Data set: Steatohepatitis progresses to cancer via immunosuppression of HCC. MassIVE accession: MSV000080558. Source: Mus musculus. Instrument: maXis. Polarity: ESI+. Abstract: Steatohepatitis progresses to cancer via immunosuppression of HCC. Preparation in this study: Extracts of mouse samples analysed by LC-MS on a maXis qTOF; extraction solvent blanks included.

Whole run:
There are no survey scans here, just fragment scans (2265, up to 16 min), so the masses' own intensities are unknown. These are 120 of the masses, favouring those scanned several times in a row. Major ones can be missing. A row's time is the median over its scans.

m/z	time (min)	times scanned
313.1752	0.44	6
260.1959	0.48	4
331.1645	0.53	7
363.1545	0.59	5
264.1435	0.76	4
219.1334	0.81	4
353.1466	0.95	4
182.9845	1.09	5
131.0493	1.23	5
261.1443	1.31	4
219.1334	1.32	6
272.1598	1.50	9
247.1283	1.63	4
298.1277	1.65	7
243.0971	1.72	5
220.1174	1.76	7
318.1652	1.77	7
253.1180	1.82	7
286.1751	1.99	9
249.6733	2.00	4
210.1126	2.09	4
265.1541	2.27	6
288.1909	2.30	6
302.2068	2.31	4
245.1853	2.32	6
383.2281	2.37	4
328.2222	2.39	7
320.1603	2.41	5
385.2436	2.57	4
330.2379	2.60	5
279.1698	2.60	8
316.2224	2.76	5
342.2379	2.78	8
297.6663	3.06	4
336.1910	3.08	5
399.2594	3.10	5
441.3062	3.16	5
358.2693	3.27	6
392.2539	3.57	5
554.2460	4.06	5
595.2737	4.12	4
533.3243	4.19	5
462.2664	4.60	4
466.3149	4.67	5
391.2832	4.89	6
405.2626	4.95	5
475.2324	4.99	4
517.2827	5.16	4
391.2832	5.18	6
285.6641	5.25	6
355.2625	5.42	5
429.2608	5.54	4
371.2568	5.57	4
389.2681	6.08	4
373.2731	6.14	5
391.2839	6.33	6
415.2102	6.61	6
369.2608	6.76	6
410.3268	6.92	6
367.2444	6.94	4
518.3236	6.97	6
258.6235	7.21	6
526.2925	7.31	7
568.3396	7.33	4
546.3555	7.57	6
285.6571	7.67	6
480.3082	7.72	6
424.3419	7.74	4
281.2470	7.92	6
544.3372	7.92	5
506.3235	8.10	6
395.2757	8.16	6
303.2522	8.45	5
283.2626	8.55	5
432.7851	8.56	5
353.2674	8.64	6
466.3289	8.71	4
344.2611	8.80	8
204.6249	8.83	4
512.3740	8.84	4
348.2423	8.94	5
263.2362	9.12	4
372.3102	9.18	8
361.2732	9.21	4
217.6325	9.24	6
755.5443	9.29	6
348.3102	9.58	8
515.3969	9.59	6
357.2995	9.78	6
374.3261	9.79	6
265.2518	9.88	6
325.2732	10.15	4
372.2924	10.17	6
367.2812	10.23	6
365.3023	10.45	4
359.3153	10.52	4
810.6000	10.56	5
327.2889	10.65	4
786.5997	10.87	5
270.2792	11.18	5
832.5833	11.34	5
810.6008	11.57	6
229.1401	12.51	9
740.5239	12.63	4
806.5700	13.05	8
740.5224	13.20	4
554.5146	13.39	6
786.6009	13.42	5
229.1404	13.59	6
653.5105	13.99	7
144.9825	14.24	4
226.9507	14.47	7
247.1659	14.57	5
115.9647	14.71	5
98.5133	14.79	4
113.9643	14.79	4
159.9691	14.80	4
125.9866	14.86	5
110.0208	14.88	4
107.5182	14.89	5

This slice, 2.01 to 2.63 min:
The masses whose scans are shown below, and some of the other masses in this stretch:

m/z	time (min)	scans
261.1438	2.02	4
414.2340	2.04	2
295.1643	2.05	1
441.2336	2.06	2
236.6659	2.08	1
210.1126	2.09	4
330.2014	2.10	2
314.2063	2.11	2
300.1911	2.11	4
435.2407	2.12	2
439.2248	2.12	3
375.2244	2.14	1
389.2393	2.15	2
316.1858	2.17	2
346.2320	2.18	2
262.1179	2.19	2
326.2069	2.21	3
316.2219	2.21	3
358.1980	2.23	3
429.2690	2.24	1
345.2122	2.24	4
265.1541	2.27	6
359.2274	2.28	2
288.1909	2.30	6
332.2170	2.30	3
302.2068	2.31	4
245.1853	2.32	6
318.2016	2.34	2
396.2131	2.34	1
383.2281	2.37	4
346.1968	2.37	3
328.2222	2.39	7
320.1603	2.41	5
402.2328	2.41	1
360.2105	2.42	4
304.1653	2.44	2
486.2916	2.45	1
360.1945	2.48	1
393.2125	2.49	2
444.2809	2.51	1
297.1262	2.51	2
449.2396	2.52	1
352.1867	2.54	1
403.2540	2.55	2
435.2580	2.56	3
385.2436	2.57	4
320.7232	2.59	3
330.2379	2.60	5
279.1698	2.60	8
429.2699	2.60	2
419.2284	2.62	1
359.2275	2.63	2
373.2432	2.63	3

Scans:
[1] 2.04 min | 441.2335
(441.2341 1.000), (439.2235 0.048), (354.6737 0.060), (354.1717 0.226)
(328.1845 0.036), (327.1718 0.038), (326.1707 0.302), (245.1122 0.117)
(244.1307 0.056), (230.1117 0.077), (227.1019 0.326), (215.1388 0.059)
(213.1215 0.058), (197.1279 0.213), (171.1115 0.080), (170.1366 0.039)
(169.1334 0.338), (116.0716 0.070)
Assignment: Tentative composition C20H33N4O7+. Another ion of the same compound would help confirm this. Estimated probability 0.54.
Fragment ions:
- m/z 116.0716 C5H10NO2+
- m/z 169.1334 C9H17N2O+
- m/z 197.1279 C10H17N2O2+
- m/z 215.1388 C10H19N2O3+
- m/z 227.1019 C10H15N2O4+
- m/z 326.1707 C15H24N3O5+ (loss of C5H9NO2)
- m/z 441.2341 C20H33N4O7+ precursor

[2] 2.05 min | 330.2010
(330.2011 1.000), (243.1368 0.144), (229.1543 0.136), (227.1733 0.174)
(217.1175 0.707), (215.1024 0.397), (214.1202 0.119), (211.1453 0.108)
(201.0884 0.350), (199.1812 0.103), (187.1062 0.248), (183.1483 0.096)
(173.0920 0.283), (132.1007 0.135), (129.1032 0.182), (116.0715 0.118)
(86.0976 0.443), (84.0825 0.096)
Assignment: Ion C15H28N3O5+, likely [M+H]+ of C15H27N3O5; structure open.

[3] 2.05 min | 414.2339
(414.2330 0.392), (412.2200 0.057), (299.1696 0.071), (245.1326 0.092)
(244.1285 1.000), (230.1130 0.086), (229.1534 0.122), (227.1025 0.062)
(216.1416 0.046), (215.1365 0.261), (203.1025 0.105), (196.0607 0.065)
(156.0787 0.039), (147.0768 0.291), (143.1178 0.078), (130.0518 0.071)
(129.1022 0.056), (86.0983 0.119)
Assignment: Ion C18H32N5O6+, likely [M+H]+ of C18H31N5O6; structure open. Estimated probability 0.96. Class: Polypeptides.
Fragment ions:
- m/z 129.1022 C6H13N2O+
- m/z 143.1178 C7H15N2O+
- m/z 147.0768 C5H11N2O3+
- m/z 196.0607 C9H10NO4+
- m/z 203.1025 C8H15N2O4+
- m/z 227.1025 C10H15N2O4+ (loss of C8H17N3O2)
- m/z 230.1130 C9H16N3O4+ (loss of C9H16N2O2)
- m/z 244.1285 C10H18N3O4+ (loss of C8H14N2O2)
- m/z 414.2330 C18H32N5O6+ precursor

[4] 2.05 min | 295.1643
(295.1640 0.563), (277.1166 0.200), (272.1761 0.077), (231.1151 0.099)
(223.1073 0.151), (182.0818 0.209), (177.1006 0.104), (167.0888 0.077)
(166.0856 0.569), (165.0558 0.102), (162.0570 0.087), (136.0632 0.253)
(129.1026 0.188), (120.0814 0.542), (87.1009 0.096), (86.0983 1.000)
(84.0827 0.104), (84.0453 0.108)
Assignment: Composition C15H23N2O4+; not identified further. Estimated probability 0.97. Class: Carboxylic acids and derivatives. This scan alone may not settle the call.
Fragment ions:
- m/z 84.0453 C4H6NO+
- m/z 120.0814 C8H10N+ (loss of C7H13NO4)
- m/z 129.1026 C6H13N2O+ (loss of C9H10O3)
- m/z 136.0632 C7H8N2O+•
- m/z 165.0558 C9H9O3+ (loss of C6H14N2O)
- m/z 166.0856 C9H12NO2+ (loss of C6H11NO2)
- m/z 182.0818 C9H12NO3+ (loss of C6H11NO)
- m/z 223.1073 C11H15N2O3+ (loss of C4H8O)
- m/z 295.1640 C15H23N2O4+ precursor

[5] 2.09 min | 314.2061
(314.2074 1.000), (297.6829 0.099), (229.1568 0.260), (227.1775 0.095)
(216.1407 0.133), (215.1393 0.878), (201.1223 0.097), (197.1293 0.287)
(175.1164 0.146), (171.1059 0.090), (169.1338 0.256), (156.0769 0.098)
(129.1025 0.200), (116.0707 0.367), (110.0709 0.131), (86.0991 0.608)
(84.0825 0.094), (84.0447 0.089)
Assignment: Ion C15H28N3O4+, likely [M+H]+ of C15H27N3O4; structure open. Estimated probability 0.89.
Fragment ions:
- m/z 84.0447 C4H6NO+
- m/z 110.0709 C5H8N3+
- m/z 116.0707 C5H10NO2+ (loss of C10H18N2O2)
- m/z 129.1025 C6H13N2O+ (loss of C9H15NO3)
- m/z 156.0769 C6H10N3O2+ (loss of C9H18O2)
- m/z 169.1338 C9H17N2O+ (loss of C6H11NO3)
- m/z 197.1293 C10H17N2O2+ (loss of C5H11NO2)
- m/z 215.1393 C10H19N2O3+ (loss of C5H9NO)
- m/z 229.1568 C14H19N3+•
- m/z 314.2074 C15H28N3O4+ precursor

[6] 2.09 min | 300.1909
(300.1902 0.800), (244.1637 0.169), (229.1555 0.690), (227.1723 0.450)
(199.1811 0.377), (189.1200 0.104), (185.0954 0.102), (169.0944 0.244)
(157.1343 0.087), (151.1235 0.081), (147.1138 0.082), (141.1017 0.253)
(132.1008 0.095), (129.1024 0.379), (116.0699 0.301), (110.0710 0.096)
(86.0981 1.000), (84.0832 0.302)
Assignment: Low-mass fragments fit 157.1343 C8H17N2O+, 151.1235 C9H15N2+, 129.1024 C6H13N2O+, 110.0710 C5H8N3+. Formula: undetermined. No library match.

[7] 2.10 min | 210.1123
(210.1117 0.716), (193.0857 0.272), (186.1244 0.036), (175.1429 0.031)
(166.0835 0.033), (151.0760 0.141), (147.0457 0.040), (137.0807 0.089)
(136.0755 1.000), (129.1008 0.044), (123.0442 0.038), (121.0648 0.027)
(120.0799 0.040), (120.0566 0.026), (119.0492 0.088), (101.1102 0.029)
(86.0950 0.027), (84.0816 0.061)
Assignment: Tentative: Tyrosine ethyl ester (C11H15NO3, [M+H]+), C(=O)(OCC)C(N)Cc1ccc(O)cc1, or a close isomer.
Fragment ions:
- m/z 119.0492 C8H7O+ (loss of C3H9NO2)
- m/z 121.0648 C8H9O+ (loss of C3H7NO2)
- m/z 123.0442 C7H7O2+ (loss of C4H9NO)
- m/z 136.0755 C8H10NO+ (loss of C3H6O2)
- m/z 151.0760 C9H11O2+ (loss of C2H5NO)
- m/z 193.0857 C11H13O3+ (loss of NH3)
- m/z 210.1117 C11H16NO3+ precursor

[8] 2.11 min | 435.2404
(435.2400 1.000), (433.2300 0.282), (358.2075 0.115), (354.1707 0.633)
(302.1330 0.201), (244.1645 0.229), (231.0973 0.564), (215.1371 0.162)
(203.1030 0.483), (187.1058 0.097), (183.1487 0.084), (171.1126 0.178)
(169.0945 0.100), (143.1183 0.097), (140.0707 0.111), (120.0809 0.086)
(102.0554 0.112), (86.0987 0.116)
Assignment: Low-mass fragments fit 143.1183 C7H15N2O+, 140.0707 C7H10NO2+, 120.0809 C8H10N+, 102.0554 C4H8NO2+. Formula: undetermined. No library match.

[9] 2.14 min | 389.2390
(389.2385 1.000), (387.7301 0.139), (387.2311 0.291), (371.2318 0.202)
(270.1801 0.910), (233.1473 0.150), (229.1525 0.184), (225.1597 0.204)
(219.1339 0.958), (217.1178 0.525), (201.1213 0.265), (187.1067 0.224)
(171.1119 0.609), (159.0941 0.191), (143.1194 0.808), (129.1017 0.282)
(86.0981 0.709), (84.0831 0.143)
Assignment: Composition C17H33N4O6+; not identified further. This scan alone may not settle the call.

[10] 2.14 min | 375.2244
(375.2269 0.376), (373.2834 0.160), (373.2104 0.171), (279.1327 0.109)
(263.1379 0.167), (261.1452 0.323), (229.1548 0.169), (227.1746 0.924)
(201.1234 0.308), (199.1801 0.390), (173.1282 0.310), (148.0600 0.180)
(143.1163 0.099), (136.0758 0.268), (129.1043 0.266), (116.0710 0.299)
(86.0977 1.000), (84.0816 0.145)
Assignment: Low-mass fragments fit 136.0758 C8H10NO+, 116.0710 C5H10NO2+, 84.0816 C5H10N+. Formula: undetermined. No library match.

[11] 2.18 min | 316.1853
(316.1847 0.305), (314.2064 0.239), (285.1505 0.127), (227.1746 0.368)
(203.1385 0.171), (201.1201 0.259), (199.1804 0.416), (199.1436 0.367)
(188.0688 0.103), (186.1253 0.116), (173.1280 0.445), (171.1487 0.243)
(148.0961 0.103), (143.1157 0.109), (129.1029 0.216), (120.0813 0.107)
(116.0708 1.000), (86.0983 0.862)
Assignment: Ion C14H26N3O5+, likely [M+H]+ of C14H25N3O5; structure open. This scan alone may not settle the call. Estimated probability 0.76.
Fragment ions:
- m/z 116.0708 C5H10NO2+
- m/z 120.0813 C8H10N+ (loss of C6H16N2O5)
- m/z 129.1029 C6H13N2O+ (loss of C8H13NO4)
- m/z 148.0961 C6H14NO3+ (loss of C8H12N2O2)
- m/z 171.1487 C9H19N2O+ (loss of C5H7NO4)
- m/z 173.1280 C8H17N2O2+ (loss of C6H9NO3)
- m/z 199.1436 C10H19N2O2+ (loss of C4H7NO3)
- m/z 199.1804 C11H23N2O+ (loss of C3H3NO4)
- m/z 203.1385 C9H19N2O3+ (loss of C5H7NO2)
- m/z 316.1847 C14H26N3O5+ precursor

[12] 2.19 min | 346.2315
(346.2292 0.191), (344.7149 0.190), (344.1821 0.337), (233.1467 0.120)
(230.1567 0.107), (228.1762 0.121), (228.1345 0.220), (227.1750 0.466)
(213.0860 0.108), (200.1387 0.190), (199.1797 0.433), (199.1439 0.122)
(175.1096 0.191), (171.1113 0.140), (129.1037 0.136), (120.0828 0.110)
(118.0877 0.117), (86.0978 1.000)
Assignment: Composition C16H32N3O5+; not identified further. This scan alone may not settle the call.

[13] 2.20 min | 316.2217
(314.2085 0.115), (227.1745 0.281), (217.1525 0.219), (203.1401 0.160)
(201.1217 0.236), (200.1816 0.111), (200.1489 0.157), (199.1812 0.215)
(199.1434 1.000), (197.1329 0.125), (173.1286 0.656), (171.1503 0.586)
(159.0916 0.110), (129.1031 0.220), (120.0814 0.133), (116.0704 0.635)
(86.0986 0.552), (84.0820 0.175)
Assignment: Ion C15H30N3O4+, likely [M+H]+ of C15H29N3O4; structure open. This scan alone may not settle the call. Estimated probability 0.72.
Fragment ions:
- m/z 116.0704 C5H10NO2+
- m/z 120.0814 C8H10N+
- m/z 129.1031 C6H13N2O+ (loss of C9H17NO3)
- m/z 159.0916 C10H11N2+
- m/z 171.1503 C9H19N2O+ (loss of C6H11NO3)
- m/z 173.1286 C8H17N2O2+ (loss of C7H13NO2)
- m/z 199.1434 C10H19N2O2+ (loss of C5H11NO2)
- m/z 199.1812 C11H23N2O+ (loss of C4H7NO3)
- m/z 203.1401 C9H19N2O3+ (loss of C6H11NO)

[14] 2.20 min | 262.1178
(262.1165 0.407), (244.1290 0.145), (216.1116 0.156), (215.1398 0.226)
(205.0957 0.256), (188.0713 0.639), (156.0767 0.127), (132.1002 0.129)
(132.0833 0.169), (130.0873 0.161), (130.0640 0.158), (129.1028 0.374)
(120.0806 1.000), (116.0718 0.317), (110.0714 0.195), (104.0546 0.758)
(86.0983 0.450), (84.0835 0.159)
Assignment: Composition C13H16N3O3+; not identified further. This scan alone may not settle the call.

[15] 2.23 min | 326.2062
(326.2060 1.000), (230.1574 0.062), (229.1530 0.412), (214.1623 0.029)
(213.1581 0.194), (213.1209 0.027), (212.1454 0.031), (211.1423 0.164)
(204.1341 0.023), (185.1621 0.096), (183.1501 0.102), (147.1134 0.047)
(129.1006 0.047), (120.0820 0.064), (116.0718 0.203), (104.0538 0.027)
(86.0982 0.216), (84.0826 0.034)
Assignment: Composition C16H28N3O4+; not identified further. This scan alone may not settle the call.

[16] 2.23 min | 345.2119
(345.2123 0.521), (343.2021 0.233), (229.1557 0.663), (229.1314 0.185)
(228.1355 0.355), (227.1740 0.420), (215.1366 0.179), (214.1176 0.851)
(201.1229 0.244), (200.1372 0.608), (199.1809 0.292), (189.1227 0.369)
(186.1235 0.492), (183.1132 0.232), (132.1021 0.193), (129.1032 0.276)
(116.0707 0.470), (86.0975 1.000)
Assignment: Ion C15H29N4O5+, likely [M+H]+ of C15H28N4O5; structure open. Estimated probability 0.76.
Fragment ions:
- m/z 86.0975 C5H12N+
- m/z 116.0707 C5H10NO2+
- m/z 129.1032 C6H13N2O+
- m/z 132.1021 C6H14NO2+
- m/z 183.1132 C9H15N2O2+ (loss of C6H14N2O3)
- m/z 186.1235 C8H16N3O2+ (loss of C7H13NO3)
- m/z 189.1227 C8H17N2O3+ (loss of C7H12N2O2)
- m/z 199.1809 C11H23N2O+ (loss of C4H6N2O4)
- m/z 201.1229 C9H17N2O3+ (loss of C6H12N2O2)
- m/z 228.1355 C10H18N3O3+ (loss of C5H11NO2)
- m/z 229.1557 C11H21N2O3+ (loss of C4H8N2O2)
- m/z 345.2123 C15H29N4O5+ precursor

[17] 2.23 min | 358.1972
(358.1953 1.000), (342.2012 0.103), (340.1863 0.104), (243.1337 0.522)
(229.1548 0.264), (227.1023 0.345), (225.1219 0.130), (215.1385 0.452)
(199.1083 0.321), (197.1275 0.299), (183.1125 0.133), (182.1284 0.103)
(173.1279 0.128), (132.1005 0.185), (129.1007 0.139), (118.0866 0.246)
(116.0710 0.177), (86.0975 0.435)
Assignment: Neutral losses: H2O to 340.1863, C5H7NO3 to 229.1548. Low-mass fragments fit 118.0866 C5H12NO2+, 116.0710 C5H10NO2+. Formula: undetermined. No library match.

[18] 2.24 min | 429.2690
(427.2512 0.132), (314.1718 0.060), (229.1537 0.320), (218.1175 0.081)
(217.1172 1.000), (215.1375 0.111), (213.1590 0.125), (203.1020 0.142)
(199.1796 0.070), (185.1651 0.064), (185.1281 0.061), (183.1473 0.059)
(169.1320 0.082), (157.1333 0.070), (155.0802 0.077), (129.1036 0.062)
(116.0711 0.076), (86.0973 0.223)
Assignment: Tentative composition C20H37N4O6+. This scan alone may not settle the call.

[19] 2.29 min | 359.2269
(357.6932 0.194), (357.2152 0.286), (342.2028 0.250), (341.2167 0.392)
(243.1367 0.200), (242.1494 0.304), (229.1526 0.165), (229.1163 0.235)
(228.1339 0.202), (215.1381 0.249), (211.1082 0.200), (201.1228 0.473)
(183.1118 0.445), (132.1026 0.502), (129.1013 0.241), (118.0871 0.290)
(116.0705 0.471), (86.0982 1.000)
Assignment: Composition C16H31N4O5+; not identified further. This scan alone may not settle the call.

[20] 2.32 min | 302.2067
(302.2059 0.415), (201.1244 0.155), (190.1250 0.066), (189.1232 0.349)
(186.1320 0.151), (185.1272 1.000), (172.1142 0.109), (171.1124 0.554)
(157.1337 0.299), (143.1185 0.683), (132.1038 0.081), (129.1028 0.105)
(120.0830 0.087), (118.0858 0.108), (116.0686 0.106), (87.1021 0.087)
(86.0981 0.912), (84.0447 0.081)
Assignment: Composition C14H28N3O4+; not identified further. This scan alone may not settle the call.

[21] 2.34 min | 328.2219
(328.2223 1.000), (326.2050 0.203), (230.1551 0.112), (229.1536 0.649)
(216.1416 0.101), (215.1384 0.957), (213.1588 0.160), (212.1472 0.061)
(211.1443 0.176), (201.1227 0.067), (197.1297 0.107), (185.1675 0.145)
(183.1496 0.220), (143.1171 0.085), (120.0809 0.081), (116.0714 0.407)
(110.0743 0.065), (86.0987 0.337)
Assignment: Composition C16H30N3O4+; not identified further. This scan alone may not settle the call.

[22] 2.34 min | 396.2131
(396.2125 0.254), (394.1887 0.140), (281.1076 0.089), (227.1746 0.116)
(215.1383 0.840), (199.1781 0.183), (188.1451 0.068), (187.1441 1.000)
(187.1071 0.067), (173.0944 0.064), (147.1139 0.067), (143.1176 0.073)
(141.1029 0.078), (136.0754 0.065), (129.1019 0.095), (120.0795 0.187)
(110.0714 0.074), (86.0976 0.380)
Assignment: Tentative composition C19H30N3O6+. Estimated probability 0.55.
Fragment ions:
- m/z 110.0714 C5H8N3+
- m/z 129.1019 C6H13N2O+
- m/z 136.0754 C8H10NO+
- m/z 141.1029 C7H13N2O+
- m/z 143.1176 C7H15N2O+
- m/z 147.1139 C6H15N2O2+
- m/z 187.1071 C8H15N2O3+
- m/z 187.1441 C9H19N2O2+
- m/z 215.1383 C10H19N2O3+ (loss of C9H11NO3)
- m/z 396.2125 C19H30N3O6+ precursor
Possible structures for C19H29N3O6 [M+H]+ (probability):
- Thr-Ile-Tyr, CCC(C)C(NC(=O)C(N)C(C)O)C(=O)NC(Cc1ccc(O)cc1)C(=O)O: 22%
- Thr-Leu-Tyr, CC(C)CC(NC(=O)C(N)C(C)O)C(=O)NC(Cc1ccc(O)cc1)C(=O)O: 7%
- Leu-Thr-Tyr, CC(C)CC(N)C(=O)NC(C(=O)NC(Cc1ccc(O)cc1)C(=O)O)C(C)O: 3%
- other: 68%

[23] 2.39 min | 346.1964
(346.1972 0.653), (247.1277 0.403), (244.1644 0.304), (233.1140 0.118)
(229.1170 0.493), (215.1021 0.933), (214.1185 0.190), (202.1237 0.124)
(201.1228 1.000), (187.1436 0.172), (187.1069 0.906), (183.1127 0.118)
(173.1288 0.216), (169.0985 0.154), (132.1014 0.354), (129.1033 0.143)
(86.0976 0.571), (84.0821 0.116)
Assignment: Tentative composition C15H28N3O6+. This scan alone may not settle the call.

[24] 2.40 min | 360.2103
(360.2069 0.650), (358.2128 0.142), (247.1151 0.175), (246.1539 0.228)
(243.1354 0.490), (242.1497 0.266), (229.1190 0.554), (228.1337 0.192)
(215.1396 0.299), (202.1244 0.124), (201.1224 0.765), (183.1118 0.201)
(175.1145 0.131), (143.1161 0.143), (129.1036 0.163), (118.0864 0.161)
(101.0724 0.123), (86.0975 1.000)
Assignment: Low-mass fragments fit 118.0864 C5H12NO2+. Formula: undetermined. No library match.

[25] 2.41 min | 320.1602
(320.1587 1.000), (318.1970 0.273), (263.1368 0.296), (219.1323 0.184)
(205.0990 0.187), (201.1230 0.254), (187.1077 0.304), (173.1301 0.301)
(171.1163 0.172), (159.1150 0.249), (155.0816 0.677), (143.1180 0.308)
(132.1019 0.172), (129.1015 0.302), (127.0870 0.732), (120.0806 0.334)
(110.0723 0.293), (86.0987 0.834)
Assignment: Low-mass fragments fit 171.1163 C13H15+, 155.0816 C7H11N2O2+, 143.1180 C7H15N2O+, 132.1019 C6H14NO2+, 127.0870 C6H11N2O+, 120.0806 C8H10N+. Formula: undetermined. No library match.

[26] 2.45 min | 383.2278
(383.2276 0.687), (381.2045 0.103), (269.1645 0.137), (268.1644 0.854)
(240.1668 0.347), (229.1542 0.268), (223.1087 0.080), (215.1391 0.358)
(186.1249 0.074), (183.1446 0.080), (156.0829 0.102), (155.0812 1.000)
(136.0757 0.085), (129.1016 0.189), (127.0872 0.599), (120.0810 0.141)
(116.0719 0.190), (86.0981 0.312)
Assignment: Ion C18H31N4O5+, likely [M+H]+ of C18H30N4O5; structure open. Estimated probability 0.93. Class: Polypeptides.
Fragment ions:
- m/z 120.0810 C8H10N+
- m/z 127.0872 C6H11N2O+
- m/z 129.1016 C6H13N2O+
- m/z 136.0757 C8H10NO+
- m/z 155.0812 C7H11N2O2+
- m/z 215.1391 C10H19N2O3+ (loss of C8H12N2O2)
- m/z 223.1087 C11H15N2O3+ (loss of C7H16N2O2)
- m/z 229.1542 C11H21N2O3+ (loss of C7H10N2O2)
- m/z 269.1645 C17H21N2O+
- m/z 383.2276 C18H31N4O5+ precursor
Possible structures for C18H30N4O5 [M+H]+ (probability):
- CCC(C)C(NC(=O)C1CCCN1C(=O)CN)C(=O)N1CCCC1C(=O)O: 21%
- CC(C)CC(NC(=O)C1CCCN1C(=O)CN)C(=O)N1CCCC1C(=O)O (in silico): 8%
- other: 71%

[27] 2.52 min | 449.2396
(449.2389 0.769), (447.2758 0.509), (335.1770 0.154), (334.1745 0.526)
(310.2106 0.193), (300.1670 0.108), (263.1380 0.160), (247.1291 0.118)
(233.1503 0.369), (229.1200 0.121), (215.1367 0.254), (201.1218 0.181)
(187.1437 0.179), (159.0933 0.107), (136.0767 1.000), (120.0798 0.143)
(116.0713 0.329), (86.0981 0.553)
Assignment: Low-mass fragments fit 116.0713 C5H10NO2+. Formula: undetermined. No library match.

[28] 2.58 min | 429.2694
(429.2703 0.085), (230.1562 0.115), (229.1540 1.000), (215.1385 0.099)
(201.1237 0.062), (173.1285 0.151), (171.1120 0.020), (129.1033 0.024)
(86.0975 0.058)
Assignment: Ion C20H37N4O6+, likely [M+H]+ of C20H36N4O6; structure open. Estimated probability 0.98.
Fragment ions:
- m/z 86.0975 C5H12N+
- m/z 173.1285 C8H17N2O2+
- m/z 201.1237 C9H17N2O3+
- m/z 215.1385 C10H19N2O3+
- m/z 229.1540 C11H21N2O3+
- m/z 429.2703 C20H37N4O6+ precursor
Possible structures for C20H36N4O6 [M+H]+ (probability):
- CCC(C)C(NC(=O)C1CCCN1C(=O)C(NC(=O)C(N)C(C)O)C(C)C)C(=O)O (in silico): 7%
- CC(C)CC(NC(=O)C1CCCN1C(=O)C(NC(=O)C(N)C(C)O)C(C)C)C(=O)O (in silico): 6%
- other: 87%

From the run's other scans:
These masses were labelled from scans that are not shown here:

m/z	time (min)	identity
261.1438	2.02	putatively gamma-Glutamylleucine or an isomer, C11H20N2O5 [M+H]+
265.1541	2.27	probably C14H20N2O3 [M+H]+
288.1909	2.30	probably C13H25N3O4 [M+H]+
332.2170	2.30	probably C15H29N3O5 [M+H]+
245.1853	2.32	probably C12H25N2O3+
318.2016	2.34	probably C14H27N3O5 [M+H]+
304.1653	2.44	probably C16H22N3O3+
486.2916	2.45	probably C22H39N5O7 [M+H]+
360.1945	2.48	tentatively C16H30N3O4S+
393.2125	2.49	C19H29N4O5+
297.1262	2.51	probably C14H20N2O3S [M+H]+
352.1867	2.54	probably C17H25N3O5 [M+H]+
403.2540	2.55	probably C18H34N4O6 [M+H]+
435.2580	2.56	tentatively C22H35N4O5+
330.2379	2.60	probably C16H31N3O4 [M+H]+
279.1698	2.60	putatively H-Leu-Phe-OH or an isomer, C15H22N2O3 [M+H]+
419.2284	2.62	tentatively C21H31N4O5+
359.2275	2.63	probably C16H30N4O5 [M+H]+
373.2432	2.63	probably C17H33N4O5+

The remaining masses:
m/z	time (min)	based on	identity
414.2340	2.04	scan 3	probably C18H31N5O6 [M+H]+
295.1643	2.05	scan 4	probably C15H23N2O4+
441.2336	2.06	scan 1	tentatively C20H33N4O7+
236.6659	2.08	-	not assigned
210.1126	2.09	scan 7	tentatively Tyrosine ethyl ester or an isomer, C11H15NO3 [M+H]+
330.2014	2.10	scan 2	probably C15H27N3O5 [M+H]+
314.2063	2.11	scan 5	probably C15H27N3O4 [M+H]+
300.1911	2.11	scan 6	not assigned
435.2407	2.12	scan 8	not assigned
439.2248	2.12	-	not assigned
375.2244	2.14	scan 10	not assigned
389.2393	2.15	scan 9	probably C17H33N4O6+
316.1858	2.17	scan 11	probably C14H25N3O5 [M+H]+
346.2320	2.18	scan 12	probably C16H32N3O5+
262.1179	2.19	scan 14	probably C13H16N3O3+
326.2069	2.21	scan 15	probably C16H28N3O4+
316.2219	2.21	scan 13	probably C15H29N3O4 [M+H]+
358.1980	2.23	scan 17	not assigned
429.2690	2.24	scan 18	tentatively C20H37N4O6+
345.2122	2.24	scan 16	probably C15H28N4O5 [M+H]+
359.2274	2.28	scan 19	probably C16H31N4O5+
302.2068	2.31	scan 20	probably C14H28N3O4+
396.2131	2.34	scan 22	tentatively C19H30N3O6+
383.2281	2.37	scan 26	probably C18H30N4O5 [M+H]+
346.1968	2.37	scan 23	tentatively C15H28N3O6+
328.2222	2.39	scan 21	probably C16H30N3O4+
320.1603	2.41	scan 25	not assigned
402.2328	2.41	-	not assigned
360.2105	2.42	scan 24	not assigned
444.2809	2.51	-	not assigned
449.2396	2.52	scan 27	not assigned
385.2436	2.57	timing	probably [M+H-H2O]+ of the molecule that gives 403.2540 (C18H34N4O6)
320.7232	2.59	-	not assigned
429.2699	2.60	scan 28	probably C20H36N4O6 [M+H]+

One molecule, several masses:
- At 2.55 min, 2 masses probably come from one molecule, C18H34N4O6: 403.2540 [M+H]+ and 385.2436 [M+H-H2O]+.